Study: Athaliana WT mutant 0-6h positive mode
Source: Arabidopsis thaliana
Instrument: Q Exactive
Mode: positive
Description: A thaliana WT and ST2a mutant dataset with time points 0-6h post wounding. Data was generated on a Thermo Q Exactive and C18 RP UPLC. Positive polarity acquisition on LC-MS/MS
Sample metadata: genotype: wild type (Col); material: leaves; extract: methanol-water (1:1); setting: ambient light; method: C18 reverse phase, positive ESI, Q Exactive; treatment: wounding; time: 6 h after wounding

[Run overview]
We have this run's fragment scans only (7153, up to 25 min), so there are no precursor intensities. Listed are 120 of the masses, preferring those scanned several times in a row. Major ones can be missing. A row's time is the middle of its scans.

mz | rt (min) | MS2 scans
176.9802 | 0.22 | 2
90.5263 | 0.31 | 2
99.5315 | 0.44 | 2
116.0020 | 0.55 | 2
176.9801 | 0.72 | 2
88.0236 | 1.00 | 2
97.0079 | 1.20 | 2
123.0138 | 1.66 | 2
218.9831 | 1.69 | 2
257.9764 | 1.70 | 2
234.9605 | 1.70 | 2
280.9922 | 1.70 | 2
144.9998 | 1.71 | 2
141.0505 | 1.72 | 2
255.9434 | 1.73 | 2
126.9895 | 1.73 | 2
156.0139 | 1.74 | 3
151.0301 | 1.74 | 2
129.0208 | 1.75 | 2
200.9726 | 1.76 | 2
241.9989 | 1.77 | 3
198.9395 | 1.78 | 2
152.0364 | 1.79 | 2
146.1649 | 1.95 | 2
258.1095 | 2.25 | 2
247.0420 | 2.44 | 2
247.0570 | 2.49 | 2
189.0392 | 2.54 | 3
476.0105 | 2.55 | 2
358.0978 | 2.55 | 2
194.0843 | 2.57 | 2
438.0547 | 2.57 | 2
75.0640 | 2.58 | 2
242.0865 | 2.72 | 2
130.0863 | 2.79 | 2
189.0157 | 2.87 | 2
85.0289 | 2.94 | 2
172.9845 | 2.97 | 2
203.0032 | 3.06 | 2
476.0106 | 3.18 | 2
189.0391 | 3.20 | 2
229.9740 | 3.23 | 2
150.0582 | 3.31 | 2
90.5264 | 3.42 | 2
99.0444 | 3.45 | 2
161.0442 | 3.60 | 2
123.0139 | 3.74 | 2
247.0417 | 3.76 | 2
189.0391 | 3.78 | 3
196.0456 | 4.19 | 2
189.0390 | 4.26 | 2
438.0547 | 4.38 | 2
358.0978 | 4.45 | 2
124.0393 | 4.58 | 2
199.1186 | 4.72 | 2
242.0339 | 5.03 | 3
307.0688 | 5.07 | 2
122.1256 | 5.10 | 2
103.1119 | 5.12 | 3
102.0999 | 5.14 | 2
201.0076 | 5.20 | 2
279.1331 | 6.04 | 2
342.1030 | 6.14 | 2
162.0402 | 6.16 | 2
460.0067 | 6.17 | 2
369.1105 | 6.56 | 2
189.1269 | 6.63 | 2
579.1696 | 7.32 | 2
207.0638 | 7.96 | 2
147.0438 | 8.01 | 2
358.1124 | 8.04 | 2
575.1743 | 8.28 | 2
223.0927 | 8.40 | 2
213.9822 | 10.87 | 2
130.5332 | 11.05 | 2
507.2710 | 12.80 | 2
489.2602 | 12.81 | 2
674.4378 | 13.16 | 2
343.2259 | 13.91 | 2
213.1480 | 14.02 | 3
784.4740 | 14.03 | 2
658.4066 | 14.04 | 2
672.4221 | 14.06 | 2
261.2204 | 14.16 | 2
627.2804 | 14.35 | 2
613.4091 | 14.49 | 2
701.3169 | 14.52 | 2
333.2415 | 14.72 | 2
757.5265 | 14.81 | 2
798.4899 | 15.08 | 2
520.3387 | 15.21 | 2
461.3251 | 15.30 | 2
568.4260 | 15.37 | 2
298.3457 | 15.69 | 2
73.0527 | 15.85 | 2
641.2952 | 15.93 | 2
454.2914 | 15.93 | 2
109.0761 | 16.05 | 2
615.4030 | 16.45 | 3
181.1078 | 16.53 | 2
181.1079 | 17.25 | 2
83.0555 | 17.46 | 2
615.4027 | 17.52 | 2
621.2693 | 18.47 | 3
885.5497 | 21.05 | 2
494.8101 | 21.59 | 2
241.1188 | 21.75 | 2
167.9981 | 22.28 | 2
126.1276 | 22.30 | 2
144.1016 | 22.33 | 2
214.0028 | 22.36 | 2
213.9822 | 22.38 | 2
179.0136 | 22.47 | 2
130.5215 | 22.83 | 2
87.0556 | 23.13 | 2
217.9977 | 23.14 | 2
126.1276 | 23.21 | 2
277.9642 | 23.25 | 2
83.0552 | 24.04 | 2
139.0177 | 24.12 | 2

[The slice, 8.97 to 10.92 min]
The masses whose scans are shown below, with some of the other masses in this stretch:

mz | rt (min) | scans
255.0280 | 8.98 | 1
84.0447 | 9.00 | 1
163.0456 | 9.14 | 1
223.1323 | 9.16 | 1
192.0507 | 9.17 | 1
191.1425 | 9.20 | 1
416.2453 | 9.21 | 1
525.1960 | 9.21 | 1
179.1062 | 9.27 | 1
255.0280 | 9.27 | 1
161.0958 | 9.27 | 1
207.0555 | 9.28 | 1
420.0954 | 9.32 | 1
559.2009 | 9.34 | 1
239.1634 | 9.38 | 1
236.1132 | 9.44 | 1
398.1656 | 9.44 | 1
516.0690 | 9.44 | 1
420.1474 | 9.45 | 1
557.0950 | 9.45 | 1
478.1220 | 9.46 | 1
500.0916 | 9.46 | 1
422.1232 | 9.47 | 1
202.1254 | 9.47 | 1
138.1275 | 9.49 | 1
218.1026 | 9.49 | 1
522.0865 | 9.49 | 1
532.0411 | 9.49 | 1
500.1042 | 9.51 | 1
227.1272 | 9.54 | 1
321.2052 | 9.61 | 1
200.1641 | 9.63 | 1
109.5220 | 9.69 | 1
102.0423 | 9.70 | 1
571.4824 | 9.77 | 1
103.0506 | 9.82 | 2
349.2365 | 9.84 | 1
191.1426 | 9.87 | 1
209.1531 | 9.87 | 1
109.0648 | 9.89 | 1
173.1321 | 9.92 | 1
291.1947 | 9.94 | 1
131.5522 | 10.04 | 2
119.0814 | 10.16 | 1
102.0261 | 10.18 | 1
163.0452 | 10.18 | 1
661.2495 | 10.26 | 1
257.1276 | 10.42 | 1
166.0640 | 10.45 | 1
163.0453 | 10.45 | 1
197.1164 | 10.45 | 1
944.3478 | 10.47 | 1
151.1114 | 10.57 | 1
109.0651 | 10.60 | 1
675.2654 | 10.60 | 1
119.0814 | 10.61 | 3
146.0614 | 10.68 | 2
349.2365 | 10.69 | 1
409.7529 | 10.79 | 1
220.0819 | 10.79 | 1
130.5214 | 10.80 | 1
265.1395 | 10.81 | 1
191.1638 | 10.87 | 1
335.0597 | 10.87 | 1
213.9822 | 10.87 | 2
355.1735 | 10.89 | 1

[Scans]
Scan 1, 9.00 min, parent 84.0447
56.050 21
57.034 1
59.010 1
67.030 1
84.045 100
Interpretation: C4H6NO+; most likely C4H5NO as [M+H]+. No structure assigned. Confidence 0.71.
Peak assignments: 56.050 C3H6N+ (loss of CO); 57.034 C3H5O+ (loss of HCN); 84.045 C4H6NO+ (precursor)

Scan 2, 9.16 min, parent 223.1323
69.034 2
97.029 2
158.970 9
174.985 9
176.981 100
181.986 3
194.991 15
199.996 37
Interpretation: Ion formula probably C13H19O3+. Another ion of the same compound would help confirm this. Much of the strong signal is not assigned to this ion.

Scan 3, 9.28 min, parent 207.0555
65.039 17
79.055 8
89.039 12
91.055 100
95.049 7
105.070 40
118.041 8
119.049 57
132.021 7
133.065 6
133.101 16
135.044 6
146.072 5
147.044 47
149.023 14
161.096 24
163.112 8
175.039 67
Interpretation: Low-mass fragments fit 105.070 C8H9+, 95.049 C6H7O+, 91.055 C7H7+, 89.039 C7H5+, 65.039 C5H5+. No confident formula. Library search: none.

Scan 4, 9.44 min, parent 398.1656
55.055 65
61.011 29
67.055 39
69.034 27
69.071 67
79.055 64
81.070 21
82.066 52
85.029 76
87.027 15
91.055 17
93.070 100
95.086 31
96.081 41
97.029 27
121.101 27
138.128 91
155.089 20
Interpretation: Tentatively 8-methylthiooctylglucosinolate, CSCCCCCCCCC(=NO)SC1OC(CO)C(O)C(O)C1O or a related isomer (C16H31NO6S2, [M+H]+). Confidence 0.62. Class: Organooxygen compounds.
Peak assignments: 55.055 C4H7+; 61.011 C2H5S+; 67.055 C5H7+; 69.034 C4H5O+; 69.071 C5H9+; 79.055 C6H7+; 81.070 C6H9+; 82.066 C5H8N+; 85.029 C4H5O2+; 87.027 C4H7S+; 91.055 C7H7+; 93.070 C7H9+; 95.086 C7H11+; 96.081 C6H10N+; 97.029 C5H5O2+; 121.101 C9H13+; 138.128 C9H16N+; 155.089 C9H15S+
Chance of each structure for C16H31NO6S2 [M+H]+: 8-methylthiooctylglucosinolate, CSCCCCCCCCC(=NO)SC1OC(CO)C(O)C(O)C1O 0.21; not listed 0.79

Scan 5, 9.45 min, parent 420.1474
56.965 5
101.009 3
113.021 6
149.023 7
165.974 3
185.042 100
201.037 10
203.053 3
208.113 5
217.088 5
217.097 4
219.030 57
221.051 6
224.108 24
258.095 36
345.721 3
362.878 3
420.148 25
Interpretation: Elutes with scan 4, and together they fit one molecule, C16H31NO6S2, as [M+H]+ there and [M+Na]+ here. [M+Na]+ of C16H31NO6S2; probably 8-methylthiooctylglucosinolate, CSCCCCCCCCC(=NO)SC1OC(CO)C(O)C(O)C1O or a near isomer. Confidence 0.88.
Peak assignments: 113.021 C3H6NaO3+; 149.023 C8H5O3+; 217.088 C8H18NaO3S+; 420.148 C16H31NNaO6S2+ (precursor)
Chance of each structure for C16H31NO6S2 [M+Na]+: 8-methylthiooctylglucosinolate, CSCCCCCCCCC(=NO)SC1OC(CO)C(O)C(O)C1O 0.36; not listed 0.64

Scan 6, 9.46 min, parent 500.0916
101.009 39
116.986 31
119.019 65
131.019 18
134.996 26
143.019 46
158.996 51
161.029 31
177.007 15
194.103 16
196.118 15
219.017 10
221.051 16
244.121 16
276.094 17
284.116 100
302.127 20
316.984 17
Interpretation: No confident formula. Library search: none.

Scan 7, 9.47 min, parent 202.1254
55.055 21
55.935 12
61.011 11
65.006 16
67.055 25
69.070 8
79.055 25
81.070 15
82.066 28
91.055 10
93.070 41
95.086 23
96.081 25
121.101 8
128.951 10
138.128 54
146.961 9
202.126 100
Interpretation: [M+H]+ of C10H19NOS; best candidate, uncertain: 9-methanesulfinylnonanenitrile, C[S+]([O-])CCCCCCCCC#N. Confidence 0.66. Class: Sulfoxides.
Peak assignments: 55.055 C4H7+ (loss of C6H13NOS); 61.011 C2H5S+ (loss of C8H15NO); 65.006 CH5OS+ (loss of C9H15N); 67.055 C5H7+ (loss of C5H13NOS); 69.070 C5H9+ (loss of C5H11NOS); 79.055 C6H7+; 81.070 C6H9+ (loss of C4H11NOS); 82.066 C5H8N+ (loss of C5H12OS); 91.055 C7H7+; 93.070 C7H9+; 95.086 C7H11+ (loss of C3H9NOS); 96.081 C6H10N+ (loss of C4H10OS); 121.101 C9H13+; 138.128 C9H16N+ (loss of CH4OS); 202.126 C10H20NOS+ (precursor)
Chance of each structure for C10H19NOS [M+H]+: 9-methanesulfinylnonanenitrile, C[S+]([O-])CCCCCCCCC#N 0.66; not listed 0.34

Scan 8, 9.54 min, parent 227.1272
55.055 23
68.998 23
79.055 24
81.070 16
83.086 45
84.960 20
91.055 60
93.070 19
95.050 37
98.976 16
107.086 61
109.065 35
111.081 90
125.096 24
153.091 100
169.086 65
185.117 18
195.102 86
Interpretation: C12H19O4+; most likely C12H18O4 as [M+H]+. No structure assigned. Confidence 0.92.
Peak assignments: 55.055 C4H7+ (loss of C8H12O4); 68.998 C3HO2+ (loss of C9H18O2); 79.055 C6H7+ (loss of C6H12O4); 81.070 C6H9+ (loss of C6H10O4); 83.086 C6H11+ (loss of C6H8O4); 91.055 C7H7+ (loss of C5H12O4); 93.070 C7H9+ (loss of C5H10O4); 95.050 C6H7O+ (loss of C6H12O3); 107.086 C8H11+ (loss of C4H8O4); 109.065 C7H9O+ (loss of C5H10O3); 111.081 C7H11O+ (loss of C5H8O3); 125.096 C8H13O+ (loss of C4H6O3); 153.091 C9H13O2+ (loss of C3H6O2); 169.086 C9H13O3+ (loss of C3H6O); 185.117 C10H17O3+ (loss of C2H2O); 195.102 C11H15O3+ (loss of CH4O)

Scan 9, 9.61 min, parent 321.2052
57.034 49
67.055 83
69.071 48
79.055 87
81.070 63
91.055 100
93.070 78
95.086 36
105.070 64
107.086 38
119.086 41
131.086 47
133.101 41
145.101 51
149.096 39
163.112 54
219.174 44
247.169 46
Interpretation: The ion is C19H29O4+. Confidence 1.00.
Peak assignments: 57.034 C3H5O+; 67.055 C5H7+; 69.071 C5H9+; 79.055 C6H7+; 81.070 C6H9+; 91.055 C7H7+; 93.070 C7H9+; 95.086 C7H11+; 105.070 C8H9+; 107.086 C8H11+; 119.086 C9H11+; 131.086 C10H11+ (loss of C9H18O4); 133.101 C10H13+ (loss of C9H16O4); 145.101 C11H13+ (loss of C8H16O4); 149.096 C10H13O+ (loss of C9H16O3); 163.112 C11H15O+ (loss of C8H14O3); 219.174 C15H23O+ (loss of C4H6O3); 247.169 C16H23O2+ (loss of C3H6O2)

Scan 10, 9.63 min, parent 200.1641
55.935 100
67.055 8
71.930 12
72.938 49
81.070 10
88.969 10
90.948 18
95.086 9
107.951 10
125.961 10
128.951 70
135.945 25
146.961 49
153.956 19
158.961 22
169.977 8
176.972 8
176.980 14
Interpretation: Ion formula probably C11H22NO2+. The call may need more than this one scan. Much of the strong signal is not assigned to this ion.

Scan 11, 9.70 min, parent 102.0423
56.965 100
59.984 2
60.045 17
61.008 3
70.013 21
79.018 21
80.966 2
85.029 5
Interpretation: Low-mass fragments fit 60.045 C2H6NO+. No confident formula. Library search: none.

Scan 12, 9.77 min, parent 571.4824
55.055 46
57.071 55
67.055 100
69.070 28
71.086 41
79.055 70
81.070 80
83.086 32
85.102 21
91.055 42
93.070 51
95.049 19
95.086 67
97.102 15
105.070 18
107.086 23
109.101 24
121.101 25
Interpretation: Low-mass fragments fit 121.101 C9H13+, 109.101 C8H13+, 107.086 C8H11+, 105.070 C8H9+, 97.102 C7H13+, 95.086 C7H11+, 95.049 C6H7O+, 93.070 C7H9+, 91.055 C7H7+, 85.102 C6H13+, 83.086 C6H11+, 81.070 C6H9+, 79.055 C6H7+, 71.086 C5H11+, 69.070 C5H9+, 67.055 C5H7+, 57.071 C4H9+, 55.055 C4H7+. Formula candidates: C34H68O4P+ 0.12. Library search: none.

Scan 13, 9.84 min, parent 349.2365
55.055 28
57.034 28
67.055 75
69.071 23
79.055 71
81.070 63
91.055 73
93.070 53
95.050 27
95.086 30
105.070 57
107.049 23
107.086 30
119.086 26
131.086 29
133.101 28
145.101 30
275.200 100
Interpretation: The ion is C21H33O4+. Confidence 1.00.
Peak assignments: 55.055 C4H7+; 57.034 C3H5O+; 67.055 C5H7+; 69.071 C5H9+; 79.055 C6H7+; 81.070 C6H9+; 91.055 C7H7+; 93.070 C7H9+; 95.050 C6H7O+; 95.086 C7H11+; 105.070 C8H9+; 107.049 C7H7O+; 107.086 C8H11+; 119.086 C9H11+; 131.086 C10H11+; 133.101 C10H13+; 145.101 C11H13+; 275.200 C18H27O2+ (loss of C3H6O2)
Chance of each structure for C21H34O5 [M+H-H2O]+: CCC=CCC1C(=O)C=CC1CCCCCCCC(=O)OCC(O)CO 0.21; not listed 0.79

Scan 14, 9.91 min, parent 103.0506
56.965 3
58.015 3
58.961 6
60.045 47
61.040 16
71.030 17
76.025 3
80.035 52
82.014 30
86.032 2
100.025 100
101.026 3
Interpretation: Precursor loses C2H2O to 61.040, HNCO to 60.045. Low-mass fragments fit 60.045 C2H6NO+. No confident formula. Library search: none.

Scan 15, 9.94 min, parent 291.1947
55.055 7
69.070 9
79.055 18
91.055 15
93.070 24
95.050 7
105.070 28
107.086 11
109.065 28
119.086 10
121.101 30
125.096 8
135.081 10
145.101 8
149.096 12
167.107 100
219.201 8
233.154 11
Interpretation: The ion is C18H27O3+. Confidence 1.00.
Peak assignments: 55.055 C4H7+; 69.070 C5H9+; 79.055 C6H7+; 91.055 C7H7+; 93.070 C7H9+ (loss of C11H18O3); 95.050 C6H7O+ (loss of C12H20O2); 105.070 C8H9+ (loss of C10H18O3); 107.086 C8H11+ (loss of C10H16O3); 109.065 C7H9O+ (loss of C11H18O2); 119.086 C9H11+ (loss of C9H16O3); 121.101 C9H13+ (loss of C9H14O3); 125.096 C8H13O+ (loss of C10H14O2); 135.081 C9H11O+ (loss of C9H16O2); 145.101 C11H13+ (loss of C7H14O3); 149.096 C10H13O+ (loss of C8H14O2); 167.107 C10H15O2+ (loss of C8H12O); 233.154 C15H21O2+ (loss of C3H6O)

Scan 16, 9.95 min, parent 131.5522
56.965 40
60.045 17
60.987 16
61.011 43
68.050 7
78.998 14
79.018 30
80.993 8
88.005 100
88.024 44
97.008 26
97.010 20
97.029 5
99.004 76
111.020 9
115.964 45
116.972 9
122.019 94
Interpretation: No confident formula. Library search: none.

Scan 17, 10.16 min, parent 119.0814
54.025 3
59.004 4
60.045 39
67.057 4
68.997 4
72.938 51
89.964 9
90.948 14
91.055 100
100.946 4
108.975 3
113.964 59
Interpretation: Ion formula probably C4H11N2O2+. Much of the strong signal is not assigned to this ion.

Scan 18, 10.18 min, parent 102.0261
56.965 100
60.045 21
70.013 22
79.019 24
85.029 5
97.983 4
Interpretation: No confident formula. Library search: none.

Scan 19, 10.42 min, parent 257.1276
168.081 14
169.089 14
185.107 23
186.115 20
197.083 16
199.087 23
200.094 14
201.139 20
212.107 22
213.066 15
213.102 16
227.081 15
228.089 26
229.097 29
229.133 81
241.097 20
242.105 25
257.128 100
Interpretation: The ion is C15H17N2O2+. Confidence 0.99.
Peak assignments: 168.081 C12H10N+ (loss of C3H7NO2); 169.089 C12H11N+•; 185.107 C12H13N2+ (loss of C3H4O2); 186.115 C12H14N2+•; 197.083 C13H11NO+•; 199.087 C12H11N2O+ (loss of C3H6O); 200.094 C12H12N2O+•; 201.139 C13H17N2+ (loss of C2O2); 212.107 C14H14NO+ (loss of CH3NO); 213.066 C12H9N2O2+ (loss of C3H8); 213.102 C13H13N2O+ (loss of C2H4O); 227.081 C13H11N2O2+ (loss of C2H6); 228.089 C13H12N2O2+•; 229.097 C13H13N2O2+ (loss of C2H4); 229.133 C14H17N2O+ (loss of CO); 241.097 C14H13N2O2+ (loss of CH4); 242.105 C14H14N2O2+•; 257.128 C15H17N2O2+ (precursor)

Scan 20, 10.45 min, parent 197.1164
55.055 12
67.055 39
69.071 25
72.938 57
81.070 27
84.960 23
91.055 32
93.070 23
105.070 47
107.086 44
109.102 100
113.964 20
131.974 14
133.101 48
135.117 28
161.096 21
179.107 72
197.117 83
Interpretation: C11H17O3+; most likely C11H16O3 as [M+H]+. No structure assigned. Confidence 0.85.
Peak assignments: 55.055 C4H7+ (loss of C7H10O3); 67.055 C5H7+ (loss of C6H10O3); 69.071 C5H9+ (loss of C6H8O3); 81.070 C6H9+ (loss of C5H8O3); 91.055 C7H7+ (loss of C4H10O3); 93.070 C7H9+ (loss of C4H8O3); 105.070 C8H9+ (loss of C3H8O3); 107.086 C8H11+ (loss of C3H6O3); 109.102 C8H13+ (loss of C3H4O3); 133.101 C10H13+ (loss of CH2O2 + H2O); 135.117 C10H15+ (loss of CH2O3); 161.096 C11H13O+ (loss of 2 H2O); 179.107 C11H15O2+ (loss of H2O); 197.117 C11H17O3+ (precursor)
Chance of each structure for C11H16O3 [M+H]+: Loliolide, CC1(C)CC(O)CC2(C)OC(=O)C=C12 0.46; CC12CCC(C(=CO)C(=O)O1)C2(C)C 0.05; CC1(C)C2CCC1(C)C1OC(=O)OC21 (in silico) 0.03; not listed 0.46

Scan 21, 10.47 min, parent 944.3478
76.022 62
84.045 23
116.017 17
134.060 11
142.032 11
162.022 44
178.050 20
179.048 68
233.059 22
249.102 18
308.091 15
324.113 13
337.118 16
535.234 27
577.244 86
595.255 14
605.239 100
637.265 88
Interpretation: Low-mass fragments fit 84.045 C4H6NO+. No confident formula. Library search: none.

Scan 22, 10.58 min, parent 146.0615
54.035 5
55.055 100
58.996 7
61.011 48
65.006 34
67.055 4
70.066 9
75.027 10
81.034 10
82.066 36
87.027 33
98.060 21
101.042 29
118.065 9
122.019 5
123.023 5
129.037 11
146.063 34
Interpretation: C6H12NOS+; most likely C6H11NOS as [M+H]+. No structure assigned. Confidence 0.85.
Peak assignments: 54.035 C3H4N+ (loss of C3H8OS); 55.055 C4H7+ (loss of C2H5NOS); 58.996 C2H3S+ (loss of C4H9NO); 61.011 C2H5S+ (loss of C4H7NO); 65.006 CH5OS+ (loss of C5H7N); 67.055 C5H7+ (loss of CH5NOS); 70.066 C4H8N+ (loss of C2H4OS); 75.027 C3H7S+ (loss of C3H5NO); 81.034 C5H5O+; 82.066 C5H8N+ (loss of CH4OS); 87.027 C4H7S+ (loss of C2H5NO); 98.060 C5H8NO+ (loss of CH4S); 101.042 C5H9S+ (loss of CH3NO); 129.037 C6H9OS+ (loss of NH3); 146.063 C6H12NOS+ (precursor)

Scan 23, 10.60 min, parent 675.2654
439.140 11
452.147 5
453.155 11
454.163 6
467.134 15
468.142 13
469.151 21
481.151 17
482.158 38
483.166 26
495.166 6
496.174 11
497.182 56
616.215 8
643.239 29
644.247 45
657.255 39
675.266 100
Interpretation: Formula candidates: C34H43O14+ 0.59; C35H39N4O10+ 0.09. The first would be C34H42O14 as [M+H]+. Under C34H43O14+: fragment formulas: 657.255 C34H41O13+, 643.239 C33H39O13+, 497.182 C27H29O9+, 495.166 C27H27O9+, 483.166 C26H27O9+, 481.151 C26H25O9+, 469.151 C25H25O9+, 467.134 C25H23O9+, 453.155 C25H25O8+, 439.140 C24H23O8+. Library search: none.

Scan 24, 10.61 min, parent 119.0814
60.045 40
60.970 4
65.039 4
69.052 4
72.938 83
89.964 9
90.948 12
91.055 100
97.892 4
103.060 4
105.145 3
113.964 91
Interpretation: Ion formula probably C4H11N2O2+. Much of the strong signal is not assigned to this ion.

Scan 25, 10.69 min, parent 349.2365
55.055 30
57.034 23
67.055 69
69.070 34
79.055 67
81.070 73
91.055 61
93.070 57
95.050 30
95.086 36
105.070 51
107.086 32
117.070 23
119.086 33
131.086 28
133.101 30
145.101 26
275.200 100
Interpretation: The ion is C21H33O4+. Confidence 1.00.
Peak assignments: 55.055 C4H7+; 57.034 C3H5O+; 67.055 C5H7+; 69.070 C5H9+; 79.055 C6H7+; 81.070 C6H9+; 91.055 C7H7+; 93.070 C7H9+; 95.050 C6H7O+; 95.086 C7H11+; 105.070 C8H9+; 107.086 C8H11+; 117.070 C9H9+; 119.086 C9H11+; 131.086 C10H11+; 133.101 C10H13+; 145.101 C11H13+; 275.200 C18H27O2+ (loss of C3H6O2)
Chance of each structure for C21H34O5 [M+H-H2O]+: CCC=CCC1C(=O)C=CC1CCCCCCCC(=O)OCC(O)CO 0.21; not listed 0.79

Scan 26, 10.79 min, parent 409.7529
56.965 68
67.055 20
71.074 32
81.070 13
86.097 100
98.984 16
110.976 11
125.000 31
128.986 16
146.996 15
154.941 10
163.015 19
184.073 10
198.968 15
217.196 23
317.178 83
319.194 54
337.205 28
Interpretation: Low-mass fragments fit 86.097 C5H12N+, 81.070 C6H9+, 67.055 C5H7+. No confident formula. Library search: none.

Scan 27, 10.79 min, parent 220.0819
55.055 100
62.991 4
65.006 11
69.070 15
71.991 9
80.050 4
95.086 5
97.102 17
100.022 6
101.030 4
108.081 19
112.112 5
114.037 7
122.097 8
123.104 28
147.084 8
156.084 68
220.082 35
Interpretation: [M+H]+ of 7-Methylsulfinylheptyl isothiocyanate (C9H17NOS2); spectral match. C(CCCN=C=S)CCCS(C)=O. Compound class: Sulfoxides.
Peak assignments: 55.055 C4H7+ (loss of C5H11NOS2); 65.006 CH5OS+ (loss of C8H13NS); 69.070 C5H9+ (loss of C4H9NOS2); 71.991 C2H2NS+ (loss of C7H16OS); 80.050 C5H6N+; 95.086 C7H11+ (loss of C2H7NOS2); 97.102 C7H13+ (loss of C2H5NOS2); 100.022 C4H6NS+ (loss of C5H12OS); 108.081 C7H10N+; 112.112 C7H14N+ (loss of C2H4OS2); 114.037 C5H8NS+ (loss of C4H10OS); 122.097 C8H12N+; 147.084 C7H15OS+ (loss of C2H3NS); 156.084 C8H14NS+ (loss of CH4OS); 220.082 C9H18NOS2+ (precursor)

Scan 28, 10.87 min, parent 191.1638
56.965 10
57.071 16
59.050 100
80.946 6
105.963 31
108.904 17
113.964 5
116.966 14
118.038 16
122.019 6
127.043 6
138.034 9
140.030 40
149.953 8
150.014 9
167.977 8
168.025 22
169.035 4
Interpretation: C10H23O3+; most likely C10H22O3 as [M+H]+. No structure assigned. Much of the strong signal is not assigned to this ion.

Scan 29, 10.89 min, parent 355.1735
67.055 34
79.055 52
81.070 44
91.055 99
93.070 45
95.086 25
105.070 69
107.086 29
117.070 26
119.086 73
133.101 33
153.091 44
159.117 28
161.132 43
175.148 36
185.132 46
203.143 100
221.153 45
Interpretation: C18H27O7+ fits the precursor's mass; [M+H]+ of C18H26O7. Structure not assigned.
Peak assignments: 67.055 C5H7+; 79.055 C6H7+; 81.070 C6H9+; 91.055 C7H7+; 93.070 C7H9+; 95.086 C7H11+; 105.070 C8H9+; 107.086 C8H11+; 117.070 C9H9+; 119.086 C9H11+; 133.101 C10H13+; 153.091 C9H13O2+; 159.117 C12H15+ (loss of C6H12O7); 161.132 C12H17+ (loss of C6H10O7); 175.148 C13H19+ (loss of C5H8O7); 185.132 C14H17+ (loss of C4H10O7); 203.143 C14H19O+ (loss of C4H8O6); 221.153 C14H21O2+ (loss of C4H6O5)

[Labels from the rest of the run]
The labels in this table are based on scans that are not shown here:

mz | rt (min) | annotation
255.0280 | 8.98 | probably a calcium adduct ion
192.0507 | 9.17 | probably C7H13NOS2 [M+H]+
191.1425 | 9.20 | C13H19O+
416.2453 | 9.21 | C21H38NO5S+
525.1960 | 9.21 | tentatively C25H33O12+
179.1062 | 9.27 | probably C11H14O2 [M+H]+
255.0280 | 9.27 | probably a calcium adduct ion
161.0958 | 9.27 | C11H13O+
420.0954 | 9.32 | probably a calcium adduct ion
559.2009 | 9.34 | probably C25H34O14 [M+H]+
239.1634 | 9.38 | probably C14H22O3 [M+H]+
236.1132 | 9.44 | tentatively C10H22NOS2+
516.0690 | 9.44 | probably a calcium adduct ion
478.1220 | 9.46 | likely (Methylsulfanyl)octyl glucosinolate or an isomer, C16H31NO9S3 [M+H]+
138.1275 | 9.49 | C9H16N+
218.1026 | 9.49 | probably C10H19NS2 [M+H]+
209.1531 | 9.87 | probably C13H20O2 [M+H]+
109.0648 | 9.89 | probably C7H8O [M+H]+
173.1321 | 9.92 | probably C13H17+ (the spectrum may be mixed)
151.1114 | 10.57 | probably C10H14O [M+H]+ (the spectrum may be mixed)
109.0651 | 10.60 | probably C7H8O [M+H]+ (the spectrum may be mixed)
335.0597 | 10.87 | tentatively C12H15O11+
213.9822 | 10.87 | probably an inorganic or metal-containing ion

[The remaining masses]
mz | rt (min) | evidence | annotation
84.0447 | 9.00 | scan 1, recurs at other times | probably C4H5NO [M+H]+ (perhaps background, or a peak's tail)
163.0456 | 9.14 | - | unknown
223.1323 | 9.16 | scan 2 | tentatively C13H19O3+ (the spectrum may be mixed)
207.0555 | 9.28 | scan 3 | unknown
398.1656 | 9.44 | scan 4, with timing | probably [M+H]+ of the molecule that gives 420.1474 (likely 8-methylthiooctylglucosinolate or an isomer)
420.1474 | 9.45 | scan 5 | likely 8-methylthiooctylglucosinolate or an isomer, C16H31NO6S2 [M+Na]+
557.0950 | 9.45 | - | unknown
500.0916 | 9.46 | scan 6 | unknown
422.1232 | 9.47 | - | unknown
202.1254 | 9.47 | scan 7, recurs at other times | tentatively 9-methanesulfinylnonanenitrile, C10H19NOS [M+H]+ (perhaps background, or a peak's tail)
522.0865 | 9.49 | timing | probably [M+2Na-H]+ of the molecule that gives 478.1220 (likely (Methylsulfanyl)octyl glucosinolate or an isomer)
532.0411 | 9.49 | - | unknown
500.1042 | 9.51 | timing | probably [M+Na]+ of the molecule that gives 478.1220 (likely (Methylsulfanyl)octyl glucosinolate or an isomer)
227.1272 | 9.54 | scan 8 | probably C12H18O4 [M+H]+
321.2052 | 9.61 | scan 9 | C19H29O4+
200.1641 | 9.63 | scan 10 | tentatively C11H22NO2+ (the spectrum may be mixed)
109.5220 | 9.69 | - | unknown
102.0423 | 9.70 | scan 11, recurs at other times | unknown (perhaps background, or a peak's tail)
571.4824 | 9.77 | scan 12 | unknown
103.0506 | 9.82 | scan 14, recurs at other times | unknown (perhaps background, or a peak's tail)
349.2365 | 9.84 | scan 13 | C21H33O4+
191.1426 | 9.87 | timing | probably [M+H-H2O]+ of the molecule that gives 209.1531 (C13H20O2)
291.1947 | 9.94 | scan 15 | C18H27O3+
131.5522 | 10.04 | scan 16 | unknown
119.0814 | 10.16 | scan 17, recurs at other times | tentatively C4H11N2O2+ (the spectrum may be mixed) (perhaps background, or a peak's tail)
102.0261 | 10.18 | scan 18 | unknown
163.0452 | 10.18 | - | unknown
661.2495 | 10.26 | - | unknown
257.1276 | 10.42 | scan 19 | C15H17N2O2+
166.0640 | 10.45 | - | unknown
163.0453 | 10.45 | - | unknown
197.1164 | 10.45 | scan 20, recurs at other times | probably C11H16O3 [M+H]+ (perhaps background, or a peak's tail)
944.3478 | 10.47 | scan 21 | unknown
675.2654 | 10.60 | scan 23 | unknown
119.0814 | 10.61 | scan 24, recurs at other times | tentatively C4H11N2O2+ (the spectrum may be mixed) (perhaps background, or a peak's tail)
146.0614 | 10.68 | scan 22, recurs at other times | probably C6H11NOS [M+H]+ (perhaps background, or a peak's tail)
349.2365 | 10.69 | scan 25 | C21H33O4+
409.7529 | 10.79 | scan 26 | unknown
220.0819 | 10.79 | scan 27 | putatively 7-Methylsulfinylheptyl isothiocyanate, C9H17NOS2 [M+H]+
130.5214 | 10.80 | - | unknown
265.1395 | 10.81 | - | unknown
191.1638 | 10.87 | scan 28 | probably C10H22O3 [M+H]+ (the spectrum may be mixed)
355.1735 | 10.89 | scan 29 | probably C18H26O7 [M+H]+

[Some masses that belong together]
- At 9.45 min, 2 masses probably come from one molecule, likely 8-methylthiooctylglucosinolate or an isomer (C16H31NO6S2): 420.1474 [M+Na]+ and 398.1656 [M+H]+.
- At 9.46 min, 3 masses probably come from one molecule, likely (Methylsulfanyl)octyl glucosinolate or an isomer (C16H31NO9S3): 478.1220 [M+H]+, 500.1042 [M+Na]+ and 522.0865 [M+2Na-H]+.
- At 9.87 min, 2 masses probably come from one molecule, C13H20O2: 209.1531 [M+H]+ and 191.1426 [M+H-H2O]+.